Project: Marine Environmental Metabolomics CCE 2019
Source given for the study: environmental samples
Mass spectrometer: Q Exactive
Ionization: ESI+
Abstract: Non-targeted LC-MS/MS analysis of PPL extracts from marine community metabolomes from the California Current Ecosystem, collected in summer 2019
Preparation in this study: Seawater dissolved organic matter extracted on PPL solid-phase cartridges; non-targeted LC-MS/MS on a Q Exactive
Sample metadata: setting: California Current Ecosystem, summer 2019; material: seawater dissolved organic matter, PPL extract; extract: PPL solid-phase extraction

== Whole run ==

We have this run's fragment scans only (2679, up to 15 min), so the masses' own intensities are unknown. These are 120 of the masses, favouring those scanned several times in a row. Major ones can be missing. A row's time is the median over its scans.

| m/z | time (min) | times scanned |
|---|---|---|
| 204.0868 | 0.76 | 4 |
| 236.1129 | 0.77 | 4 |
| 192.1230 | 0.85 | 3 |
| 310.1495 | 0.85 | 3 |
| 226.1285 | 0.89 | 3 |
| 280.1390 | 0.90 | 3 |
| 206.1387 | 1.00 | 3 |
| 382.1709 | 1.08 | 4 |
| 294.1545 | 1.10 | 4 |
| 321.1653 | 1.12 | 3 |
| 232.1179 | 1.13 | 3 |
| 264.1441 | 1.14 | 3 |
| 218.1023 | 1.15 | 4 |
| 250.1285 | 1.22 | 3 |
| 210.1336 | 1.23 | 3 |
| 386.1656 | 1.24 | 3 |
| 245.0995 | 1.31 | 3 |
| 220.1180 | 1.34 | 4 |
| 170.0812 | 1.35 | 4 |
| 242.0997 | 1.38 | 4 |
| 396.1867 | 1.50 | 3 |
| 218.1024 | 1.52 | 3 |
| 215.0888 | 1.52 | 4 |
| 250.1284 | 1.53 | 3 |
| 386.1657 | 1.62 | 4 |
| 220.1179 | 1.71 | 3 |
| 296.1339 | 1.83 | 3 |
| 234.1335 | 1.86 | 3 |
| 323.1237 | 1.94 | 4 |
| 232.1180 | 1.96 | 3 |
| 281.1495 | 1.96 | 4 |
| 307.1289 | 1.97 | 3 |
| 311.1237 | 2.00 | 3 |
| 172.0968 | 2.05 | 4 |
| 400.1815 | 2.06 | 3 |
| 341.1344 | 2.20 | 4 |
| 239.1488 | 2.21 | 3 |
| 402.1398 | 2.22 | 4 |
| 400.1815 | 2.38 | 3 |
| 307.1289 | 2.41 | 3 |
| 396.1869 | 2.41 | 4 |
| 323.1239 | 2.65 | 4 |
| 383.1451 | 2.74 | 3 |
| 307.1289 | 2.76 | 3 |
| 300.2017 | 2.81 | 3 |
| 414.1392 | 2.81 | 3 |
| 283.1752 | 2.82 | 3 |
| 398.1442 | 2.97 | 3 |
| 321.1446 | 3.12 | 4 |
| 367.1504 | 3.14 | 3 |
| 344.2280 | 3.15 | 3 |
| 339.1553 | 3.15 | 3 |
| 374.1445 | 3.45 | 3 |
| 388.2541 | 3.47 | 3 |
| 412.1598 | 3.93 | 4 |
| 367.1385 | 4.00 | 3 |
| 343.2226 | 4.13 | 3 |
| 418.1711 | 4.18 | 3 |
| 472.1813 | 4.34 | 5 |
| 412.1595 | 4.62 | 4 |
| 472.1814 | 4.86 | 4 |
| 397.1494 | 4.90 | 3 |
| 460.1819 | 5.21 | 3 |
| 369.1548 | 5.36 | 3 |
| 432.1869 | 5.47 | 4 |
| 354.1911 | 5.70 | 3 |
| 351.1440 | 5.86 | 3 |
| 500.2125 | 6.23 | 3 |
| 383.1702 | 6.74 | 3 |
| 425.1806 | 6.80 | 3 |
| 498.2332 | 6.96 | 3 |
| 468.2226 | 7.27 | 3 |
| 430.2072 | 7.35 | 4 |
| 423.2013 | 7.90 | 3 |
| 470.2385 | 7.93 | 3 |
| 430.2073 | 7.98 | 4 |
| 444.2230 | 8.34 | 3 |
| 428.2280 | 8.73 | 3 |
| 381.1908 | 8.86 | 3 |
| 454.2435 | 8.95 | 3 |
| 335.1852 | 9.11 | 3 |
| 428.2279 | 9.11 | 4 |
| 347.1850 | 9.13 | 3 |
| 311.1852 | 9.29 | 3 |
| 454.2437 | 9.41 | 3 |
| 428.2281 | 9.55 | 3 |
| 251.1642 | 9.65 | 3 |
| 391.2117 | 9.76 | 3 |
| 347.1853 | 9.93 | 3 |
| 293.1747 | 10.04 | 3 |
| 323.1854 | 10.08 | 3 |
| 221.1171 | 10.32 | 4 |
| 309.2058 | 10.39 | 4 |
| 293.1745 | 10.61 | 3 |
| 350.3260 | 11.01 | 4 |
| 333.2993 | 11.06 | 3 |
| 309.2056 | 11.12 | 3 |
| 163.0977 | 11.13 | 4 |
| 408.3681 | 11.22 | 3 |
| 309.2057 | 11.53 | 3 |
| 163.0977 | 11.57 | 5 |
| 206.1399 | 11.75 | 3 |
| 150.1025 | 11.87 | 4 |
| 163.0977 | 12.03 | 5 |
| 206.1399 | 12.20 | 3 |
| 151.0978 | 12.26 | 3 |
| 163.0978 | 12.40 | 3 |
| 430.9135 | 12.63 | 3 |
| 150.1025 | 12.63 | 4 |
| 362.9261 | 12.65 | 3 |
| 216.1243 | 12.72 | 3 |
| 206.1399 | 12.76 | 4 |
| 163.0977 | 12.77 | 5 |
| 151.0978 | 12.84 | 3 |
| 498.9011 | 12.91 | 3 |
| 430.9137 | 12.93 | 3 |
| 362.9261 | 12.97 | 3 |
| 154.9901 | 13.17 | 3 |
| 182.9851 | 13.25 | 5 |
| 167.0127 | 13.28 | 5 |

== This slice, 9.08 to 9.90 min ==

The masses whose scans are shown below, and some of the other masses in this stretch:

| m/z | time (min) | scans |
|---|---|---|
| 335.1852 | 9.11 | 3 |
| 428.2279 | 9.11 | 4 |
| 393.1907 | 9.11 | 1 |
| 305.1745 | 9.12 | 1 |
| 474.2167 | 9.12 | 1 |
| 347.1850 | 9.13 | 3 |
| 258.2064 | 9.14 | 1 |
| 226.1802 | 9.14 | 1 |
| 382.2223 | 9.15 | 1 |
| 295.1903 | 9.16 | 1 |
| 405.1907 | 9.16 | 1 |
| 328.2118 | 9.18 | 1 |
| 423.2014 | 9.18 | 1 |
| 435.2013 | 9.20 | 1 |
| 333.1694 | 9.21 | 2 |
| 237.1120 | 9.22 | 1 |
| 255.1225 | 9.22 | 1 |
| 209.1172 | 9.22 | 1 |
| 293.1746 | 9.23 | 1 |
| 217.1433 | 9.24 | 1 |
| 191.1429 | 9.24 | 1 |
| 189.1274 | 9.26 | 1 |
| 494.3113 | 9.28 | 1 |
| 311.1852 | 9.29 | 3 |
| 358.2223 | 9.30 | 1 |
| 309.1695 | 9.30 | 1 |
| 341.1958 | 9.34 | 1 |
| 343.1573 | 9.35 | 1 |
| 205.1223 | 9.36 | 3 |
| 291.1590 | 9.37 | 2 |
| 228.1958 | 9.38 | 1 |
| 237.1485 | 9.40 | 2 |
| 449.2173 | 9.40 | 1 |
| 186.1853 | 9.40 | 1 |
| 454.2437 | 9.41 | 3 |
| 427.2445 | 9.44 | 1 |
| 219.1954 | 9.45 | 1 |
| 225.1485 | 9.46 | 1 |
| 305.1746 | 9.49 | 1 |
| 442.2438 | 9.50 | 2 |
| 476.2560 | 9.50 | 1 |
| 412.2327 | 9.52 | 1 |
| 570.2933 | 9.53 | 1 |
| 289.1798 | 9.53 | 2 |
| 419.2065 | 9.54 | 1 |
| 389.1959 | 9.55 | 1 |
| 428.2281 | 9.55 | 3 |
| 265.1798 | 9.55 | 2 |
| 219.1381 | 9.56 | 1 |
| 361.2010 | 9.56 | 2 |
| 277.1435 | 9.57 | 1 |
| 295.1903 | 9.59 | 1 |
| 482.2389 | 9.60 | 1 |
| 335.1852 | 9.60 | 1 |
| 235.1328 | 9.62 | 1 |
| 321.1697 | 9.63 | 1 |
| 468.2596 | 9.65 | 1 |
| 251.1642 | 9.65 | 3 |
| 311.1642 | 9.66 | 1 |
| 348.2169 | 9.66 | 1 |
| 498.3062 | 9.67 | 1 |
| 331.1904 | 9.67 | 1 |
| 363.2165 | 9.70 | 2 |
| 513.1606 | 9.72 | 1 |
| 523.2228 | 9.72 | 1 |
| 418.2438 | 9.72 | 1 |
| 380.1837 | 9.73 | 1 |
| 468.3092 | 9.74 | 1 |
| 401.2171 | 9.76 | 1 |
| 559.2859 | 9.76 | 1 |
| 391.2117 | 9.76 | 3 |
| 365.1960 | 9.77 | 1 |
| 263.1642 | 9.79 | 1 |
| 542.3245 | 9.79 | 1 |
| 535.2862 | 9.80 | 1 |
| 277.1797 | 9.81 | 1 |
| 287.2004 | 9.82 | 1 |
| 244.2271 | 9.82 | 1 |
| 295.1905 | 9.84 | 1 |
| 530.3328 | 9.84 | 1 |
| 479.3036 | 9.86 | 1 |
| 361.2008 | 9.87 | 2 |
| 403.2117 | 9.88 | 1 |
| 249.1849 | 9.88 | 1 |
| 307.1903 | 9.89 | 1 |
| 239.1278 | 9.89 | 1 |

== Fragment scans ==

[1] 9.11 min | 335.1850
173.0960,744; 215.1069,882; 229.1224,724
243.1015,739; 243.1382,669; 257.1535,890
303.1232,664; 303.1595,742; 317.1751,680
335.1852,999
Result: The ion is C19H27O5+. Estimated probability 1.00.

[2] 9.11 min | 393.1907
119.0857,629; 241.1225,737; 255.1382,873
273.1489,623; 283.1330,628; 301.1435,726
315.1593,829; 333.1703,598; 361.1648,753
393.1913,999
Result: The ion is C21H29O7+. Estimated probability 1.00.

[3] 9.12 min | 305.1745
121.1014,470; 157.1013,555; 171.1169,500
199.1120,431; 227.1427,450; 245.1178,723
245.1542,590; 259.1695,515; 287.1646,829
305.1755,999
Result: The ion is C18H25O4+. Estimated probability 1.00.

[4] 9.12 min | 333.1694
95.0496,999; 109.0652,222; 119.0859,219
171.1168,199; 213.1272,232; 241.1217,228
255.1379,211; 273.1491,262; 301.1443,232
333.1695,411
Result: The ion is C19H25O5+. Estimated probability 0.99.

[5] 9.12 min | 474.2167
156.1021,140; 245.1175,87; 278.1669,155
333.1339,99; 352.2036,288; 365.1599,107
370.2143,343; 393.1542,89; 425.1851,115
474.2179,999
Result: Low-mass fragments fit 156.1021 C8H14NO2+.

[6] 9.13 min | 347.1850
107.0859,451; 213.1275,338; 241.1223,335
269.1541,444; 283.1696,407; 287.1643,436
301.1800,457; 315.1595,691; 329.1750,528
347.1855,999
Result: The ion is C20H27O5+. Estimated probability 0.99.

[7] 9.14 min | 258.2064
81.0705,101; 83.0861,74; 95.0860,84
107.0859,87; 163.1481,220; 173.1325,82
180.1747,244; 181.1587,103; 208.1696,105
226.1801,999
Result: C14H28NO3+; most likely C14H27NO3 as [M+H]+. No structure assigned. Estimated probability 0.99.
Candidates for C14H27NO3 [M+H]+, with the chance of each: COC(=O)CCCCCCCCCCCC(N)=O (in silico) (9%); 14-amino-14-oxotetradecanoic acid, NC(=O)CCCCCCCCCCCCC(=O)O (in silico) (3%); other (88%)

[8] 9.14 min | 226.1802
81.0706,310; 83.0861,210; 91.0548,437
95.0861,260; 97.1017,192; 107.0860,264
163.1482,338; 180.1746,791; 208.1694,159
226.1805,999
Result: The ion is C13H24NO2+. Estimated probability 1.00.
Candidates, with the chance of each: 13-amino-13-oxotridecanoic acid, NC(=O)CCCCCCCCCCCC(=O)O as [M+H-H2O]+ (in silico) (7%); 12-cyanododecanoic acid, N#CCCCCCCCCCCCC(=O)O as [M+H]+ (4%); other (89%)

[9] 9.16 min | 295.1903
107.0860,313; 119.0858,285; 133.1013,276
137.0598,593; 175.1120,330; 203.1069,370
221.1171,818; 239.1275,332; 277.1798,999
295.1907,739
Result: C17H27O4+; most likely C17H26O4 as [M+H]+. No structure assigned. Estimated probability 0.93.
Candidates for C17H26O4 [M+H]+, with the chance of each: CC(C)(C)C1=CC(O)(CCC(=O)O)C=C(C(C)(C)C)C1=O (14%); other (86%)

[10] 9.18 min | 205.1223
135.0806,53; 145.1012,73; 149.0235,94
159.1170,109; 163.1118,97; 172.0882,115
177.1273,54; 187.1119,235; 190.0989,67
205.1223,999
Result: The ion is C13H17O2+. Estimated probability 1.00.

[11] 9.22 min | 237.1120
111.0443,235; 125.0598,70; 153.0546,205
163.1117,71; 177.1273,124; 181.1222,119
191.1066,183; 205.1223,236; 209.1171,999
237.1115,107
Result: The ion is C13H17O4+. Estimated probability 0.99.
Candidates for C13H16O4 [M+H]+, with the chance of each: CC1(C)CC(=O)C2=C(C1)OC1OC(=O)CC21C (6%); CC1(C)CC(=O)C2=C(C1)OC1(CCC(=O)O1)C2 (6%); other (88%)

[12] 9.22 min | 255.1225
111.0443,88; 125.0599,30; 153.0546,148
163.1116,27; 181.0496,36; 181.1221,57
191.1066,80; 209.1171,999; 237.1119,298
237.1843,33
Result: C13H19O5+; most likely C13H18O5 as [M+H]+. No structure assigned. Estimated probability 0.96.
Candidates for C13H18O5 [M+H]+, with the chance of each: CC(=O)C(CC(=O)O)C1=C(O)CC(C)(C)CC1=O (26%); CC1(C)CC(=O)C(=C(O)CCCC(=O)O)C(=O)C1 (22%); CC1(C)CC2(C)CC(=O)C1C(C(=O)O)C2C(=O)O (9%); other (43%)

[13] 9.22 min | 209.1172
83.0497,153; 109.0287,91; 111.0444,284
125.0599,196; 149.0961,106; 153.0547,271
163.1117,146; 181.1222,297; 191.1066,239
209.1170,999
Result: The ion is C12H17O3+. Estimated probability 1.00.

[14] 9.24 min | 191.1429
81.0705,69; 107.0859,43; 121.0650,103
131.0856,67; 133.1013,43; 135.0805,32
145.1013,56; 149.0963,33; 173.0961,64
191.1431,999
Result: The ion is C13H19O+. Estimated probability 1.00.

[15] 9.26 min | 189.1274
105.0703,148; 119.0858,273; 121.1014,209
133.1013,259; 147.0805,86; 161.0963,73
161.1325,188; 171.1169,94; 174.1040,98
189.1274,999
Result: The ion is C13H17O+. Estimated probability 1.00.

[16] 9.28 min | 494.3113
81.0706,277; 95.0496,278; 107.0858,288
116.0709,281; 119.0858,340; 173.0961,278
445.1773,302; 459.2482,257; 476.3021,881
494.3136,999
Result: The ion is C27H44NO7+. Estimated probability 1.00.

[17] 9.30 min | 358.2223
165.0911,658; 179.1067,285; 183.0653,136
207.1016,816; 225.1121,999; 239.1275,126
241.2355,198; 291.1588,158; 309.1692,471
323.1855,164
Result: C18H32NO6+; most likely C18H28O6 as [M+NH4]+. No structure assigned. Estimated probability 0.99.

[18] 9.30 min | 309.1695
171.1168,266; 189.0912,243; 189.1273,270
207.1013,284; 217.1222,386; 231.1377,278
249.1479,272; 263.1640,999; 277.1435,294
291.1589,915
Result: The ion is C17H25O5+. Another ion of the same compound would help confirm this. Estimated probability 0.98.

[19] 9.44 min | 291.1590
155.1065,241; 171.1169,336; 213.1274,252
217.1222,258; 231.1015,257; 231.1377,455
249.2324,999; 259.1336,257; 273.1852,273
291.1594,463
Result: The ion is C17H23O4+. Estimated probability 1.00.

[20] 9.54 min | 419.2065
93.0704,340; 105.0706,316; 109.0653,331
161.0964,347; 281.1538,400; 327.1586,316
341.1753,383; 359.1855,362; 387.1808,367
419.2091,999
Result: The ion is C23H31O7+. Estimated probability 0.98.

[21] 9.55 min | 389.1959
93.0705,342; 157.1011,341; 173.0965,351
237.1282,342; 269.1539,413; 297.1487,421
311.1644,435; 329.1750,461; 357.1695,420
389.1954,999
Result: The ion is C22H29O6+. Estimated probability 1.00.

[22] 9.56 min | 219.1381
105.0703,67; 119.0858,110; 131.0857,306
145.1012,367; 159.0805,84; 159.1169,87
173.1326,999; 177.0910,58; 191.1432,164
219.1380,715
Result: The ion is C14H19O2+. Estimated probability 1.00.

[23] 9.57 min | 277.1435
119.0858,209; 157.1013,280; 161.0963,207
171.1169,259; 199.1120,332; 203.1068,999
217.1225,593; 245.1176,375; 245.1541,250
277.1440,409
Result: The ion is C16H21O4+. Estimated probability 1.00.

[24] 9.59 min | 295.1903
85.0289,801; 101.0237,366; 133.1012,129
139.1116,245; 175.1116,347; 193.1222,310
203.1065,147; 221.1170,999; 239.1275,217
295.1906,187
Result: C17H27O4+; most likely C17H26O4 as [M+H]+. No structure assigned. Estimated probability 0.87.

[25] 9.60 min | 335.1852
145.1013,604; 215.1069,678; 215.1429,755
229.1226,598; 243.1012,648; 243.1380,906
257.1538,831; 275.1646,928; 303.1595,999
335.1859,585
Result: The ion is C19H27O5+. Estimated probability 1.00.

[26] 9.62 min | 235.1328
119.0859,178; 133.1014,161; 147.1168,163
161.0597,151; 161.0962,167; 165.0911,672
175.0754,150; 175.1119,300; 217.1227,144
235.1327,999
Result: The ion is C14H19O3+. Estimated probability 1.00.

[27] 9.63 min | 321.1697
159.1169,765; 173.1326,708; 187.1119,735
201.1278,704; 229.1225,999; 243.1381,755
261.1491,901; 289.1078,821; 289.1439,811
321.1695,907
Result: The ion is C18H25O5+. Estimated probability 0.99.

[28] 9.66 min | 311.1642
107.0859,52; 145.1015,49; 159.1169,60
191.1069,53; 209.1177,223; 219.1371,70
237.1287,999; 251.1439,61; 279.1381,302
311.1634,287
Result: Best ion formula, uncertain: C20H23O3+. Estimated probability 0.75.

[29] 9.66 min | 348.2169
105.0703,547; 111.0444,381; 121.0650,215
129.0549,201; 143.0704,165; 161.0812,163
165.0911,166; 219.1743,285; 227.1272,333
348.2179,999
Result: The ion is C20H30NO4+. Estimated probability 0.99.

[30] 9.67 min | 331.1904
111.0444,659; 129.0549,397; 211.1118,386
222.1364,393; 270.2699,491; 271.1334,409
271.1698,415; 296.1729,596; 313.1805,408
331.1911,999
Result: The ion is C20H27O4+. Estimated probability 1.00.

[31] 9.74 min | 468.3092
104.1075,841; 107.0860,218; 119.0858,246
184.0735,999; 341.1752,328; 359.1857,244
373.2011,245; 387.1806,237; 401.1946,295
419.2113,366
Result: Lipid: LPC 14:0 (C22H46NO7P, [M+H]+).

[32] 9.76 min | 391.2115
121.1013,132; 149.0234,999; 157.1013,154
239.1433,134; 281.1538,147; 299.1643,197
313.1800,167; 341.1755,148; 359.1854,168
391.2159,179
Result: The ion is C22H31O6+. Estimated probability 1.00.

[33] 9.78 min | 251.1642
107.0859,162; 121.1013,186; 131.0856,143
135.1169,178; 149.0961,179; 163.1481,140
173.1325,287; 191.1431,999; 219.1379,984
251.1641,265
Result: C15H23O3+; most likely C15H22O3 as [M+H]+. No structure assigned. Estimated probability 0.97.

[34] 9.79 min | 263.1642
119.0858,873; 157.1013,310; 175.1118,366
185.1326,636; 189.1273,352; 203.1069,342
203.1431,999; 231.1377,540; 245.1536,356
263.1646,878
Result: Level 3: related to the [M+H]+ ion of parthenolide, C=C1C(=O)OC2C1CCC(C)=CCCC1(C)OC21, with +CH2 (+14.0157 Da). (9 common, 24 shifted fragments) Likely C16H22O3, observed as [M+H]+. Treat the relationship as a lead only.

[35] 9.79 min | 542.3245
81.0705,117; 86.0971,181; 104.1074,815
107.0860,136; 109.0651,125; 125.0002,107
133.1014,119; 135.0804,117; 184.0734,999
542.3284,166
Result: LPC 20:5, C28H48NO7P, [M+H]+; lysophosphatidylcholine by its class-specific fragments.

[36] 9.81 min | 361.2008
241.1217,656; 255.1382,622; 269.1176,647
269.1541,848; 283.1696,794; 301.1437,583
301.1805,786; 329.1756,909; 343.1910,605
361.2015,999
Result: The ion is C21H29O5+. Estimated probability 1.00.

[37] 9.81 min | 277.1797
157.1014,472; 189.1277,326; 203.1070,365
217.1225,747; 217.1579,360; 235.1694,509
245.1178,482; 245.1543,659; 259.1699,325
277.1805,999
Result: The ion is C17H25O3+. Estimated probability 1.00.

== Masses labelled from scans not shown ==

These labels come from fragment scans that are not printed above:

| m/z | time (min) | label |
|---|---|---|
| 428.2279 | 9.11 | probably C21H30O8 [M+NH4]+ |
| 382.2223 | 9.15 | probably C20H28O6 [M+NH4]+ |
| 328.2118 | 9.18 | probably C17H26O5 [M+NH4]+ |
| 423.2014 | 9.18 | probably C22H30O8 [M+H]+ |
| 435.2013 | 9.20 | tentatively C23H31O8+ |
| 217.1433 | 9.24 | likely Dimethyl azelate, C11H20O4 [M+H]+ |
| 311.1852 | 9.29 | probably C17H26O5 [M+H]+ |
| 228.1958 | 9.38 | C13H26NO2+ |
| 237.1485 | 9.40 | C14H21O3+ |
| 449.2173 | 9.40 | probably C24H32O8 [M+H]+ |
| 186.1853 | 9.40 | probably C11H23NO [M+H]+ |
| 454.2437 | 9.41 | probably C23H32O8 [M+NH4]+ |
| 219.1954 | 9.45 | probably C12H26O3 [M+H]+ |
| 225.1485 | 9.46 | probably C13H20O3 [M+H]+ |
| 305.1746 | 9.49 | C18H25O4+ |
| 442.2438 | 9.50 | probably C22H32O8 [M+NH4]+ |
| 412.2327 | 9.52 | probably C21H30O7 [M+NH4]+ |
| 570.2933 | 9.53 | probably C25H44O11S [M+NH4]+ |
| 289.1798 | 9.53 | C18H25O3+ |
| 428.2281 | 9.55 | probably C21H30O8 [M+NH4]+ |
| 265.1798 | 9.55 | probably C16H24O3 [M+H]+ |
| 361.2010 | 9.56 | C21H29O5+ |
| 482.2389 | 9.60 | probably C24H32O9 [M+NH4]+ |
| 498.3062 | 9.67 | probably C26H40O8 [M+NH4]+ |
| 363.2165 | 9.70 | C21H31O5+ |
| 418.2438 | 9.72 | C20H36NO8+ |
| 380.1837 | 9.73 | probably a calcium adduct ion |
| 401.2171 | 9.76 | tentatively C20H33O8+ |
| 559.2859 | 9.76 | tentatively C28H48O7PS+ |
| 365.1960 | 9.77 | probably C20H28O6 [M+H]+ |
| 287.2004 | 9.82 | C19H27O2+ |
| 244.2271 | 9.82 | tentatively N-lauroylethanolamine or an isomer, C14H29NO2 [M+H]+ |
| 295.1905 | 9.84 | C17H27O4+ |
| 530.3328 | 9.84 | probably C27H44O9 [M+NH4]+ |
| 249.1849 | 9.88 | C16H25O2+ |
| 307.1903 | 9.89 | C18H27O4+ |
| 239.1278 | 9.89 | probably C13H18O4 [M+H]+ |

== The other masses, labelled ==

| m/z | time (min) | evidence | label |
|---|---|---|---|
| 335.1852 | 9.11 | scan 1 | C19H27O5+ |
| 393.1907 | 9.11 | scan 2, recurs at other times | C21H29O7+ (perhaps background, or a peak's tail) |
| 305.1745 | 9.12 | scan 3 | C18H25O4+ |
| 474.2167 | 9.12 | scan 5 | unknown |
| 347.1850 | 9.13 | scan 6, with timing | probably [M+H-H2O]+ of the molecule that gives 382.2223 (C20H28O6) |
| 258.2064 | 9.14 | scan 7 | probably C14H27NO3 [M+H]+ |
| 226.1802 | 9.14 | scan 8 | C13H24NO2+ |
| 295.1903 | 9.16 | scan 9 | probably C17H26O4 [M+H]+ |
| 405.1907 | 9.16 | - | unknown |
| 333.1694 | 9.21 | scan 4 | C19H25O5+ |
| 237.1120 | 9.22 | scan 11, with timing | probably [M+H-H2O]+ of the molecule that gives 255.1225 (C13H18O5) |
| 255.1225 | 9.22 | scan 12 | probably C13H18O5 [M+H]+ |
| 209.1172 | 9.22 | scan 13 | C12H17O3+ |
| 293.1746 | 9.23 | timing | probably [M+H-H2O]+ of the molecule that gives 311.1852 (C17H26O5) |
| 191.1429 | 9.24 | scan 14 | C13H19O+ |
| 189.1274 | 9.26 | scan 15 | C13H17O+ |
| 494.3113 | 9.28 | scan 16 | C27H44NO7+ |
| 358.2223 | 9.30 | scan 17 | probably C18H28O6 [M+NH4]+ |
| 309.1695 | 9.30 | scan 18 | probably C17H25O5+ |
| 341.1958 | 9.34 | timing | probably [M+H]+ of the molecule that gives 358.2223 (C18H28O6) |
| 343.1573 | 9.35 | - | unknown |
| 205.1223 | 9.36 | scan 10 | C13H17O2+ |
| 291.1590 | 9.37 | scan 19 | C17H23O4+ |
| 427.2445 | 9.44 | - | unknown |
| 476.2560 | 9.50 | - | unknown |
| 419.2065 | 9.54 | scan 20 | C23H31O7+ |
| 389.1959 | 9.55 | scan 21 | C22H29O6+ |
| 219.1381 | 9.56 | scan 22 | C14H19O2+ |
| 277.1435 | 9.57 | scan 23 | C16H21O4+ |
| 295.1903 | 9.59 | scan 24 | probably C17H26O4 [M+H]+ |
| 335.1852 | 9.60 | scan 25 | C19H27O5+ |
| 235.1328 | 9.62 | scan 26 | C14H19O3+ |
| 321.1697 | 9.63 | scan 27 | C18H25O5+ |
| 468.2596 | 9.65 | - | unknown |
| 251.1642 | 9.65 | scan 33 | probably C15H22O3 [M+H]+ |
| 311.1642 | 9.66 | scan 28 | tentatively C20H23O3+ |
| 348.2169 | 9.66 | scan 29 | C20H30NO4+ |
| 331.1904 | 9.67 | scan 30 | C20H27O4+ |
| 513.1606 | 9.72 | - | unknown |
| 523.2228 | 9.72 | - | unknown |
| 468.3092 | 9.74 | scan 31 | LPC 14:0, C22H46NO7P [M+H]+ |
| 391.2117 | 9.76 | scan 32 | C22H31O6+ |
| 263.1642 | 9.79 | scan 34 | probably C16H22O3 [M+H]+ |
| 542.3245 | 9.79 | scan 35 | LPC 20:5, C28H48NO7P [M+H]+ |
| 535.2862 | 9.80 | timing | probably [M+Na]+ of the molecule that gives 530.3328 (C27H44O9) |
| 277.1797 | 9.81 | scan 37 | C17H25O3+ |
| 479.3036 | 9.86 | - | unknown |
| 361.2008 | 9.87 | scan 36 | C21H29O5+ |
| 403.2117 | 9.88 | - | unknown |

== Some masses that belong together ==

- At 9.15 min, 2 masses probably come from one molecule, C20H28O6: 382.2223 [M+NH4]+ and 347.1850 [M+H-H2O]+.
- At 9.22 min, 2 masses probably come from one molecule, C13H18O5: 255.1225 [M+H]+ and 237.1120 [M+H-H2O]+.
- At 9.29 min, 2 masses probably come from one molecule, C17H26O5: 311.1852 [M+H]+ and 293.1746 [M+H-H2O]+.
- At 9.30 min, 2 masses probably come from one molecule, C18H28O6: 358.2223 [M+NH4]+ and 341.1958 [M+H]+.
- At 9.84 min, 2 masses probably come from one molecule, C27H44O9: 530.3328 [M+NH4]+ and 535.2862 [M+Na]+.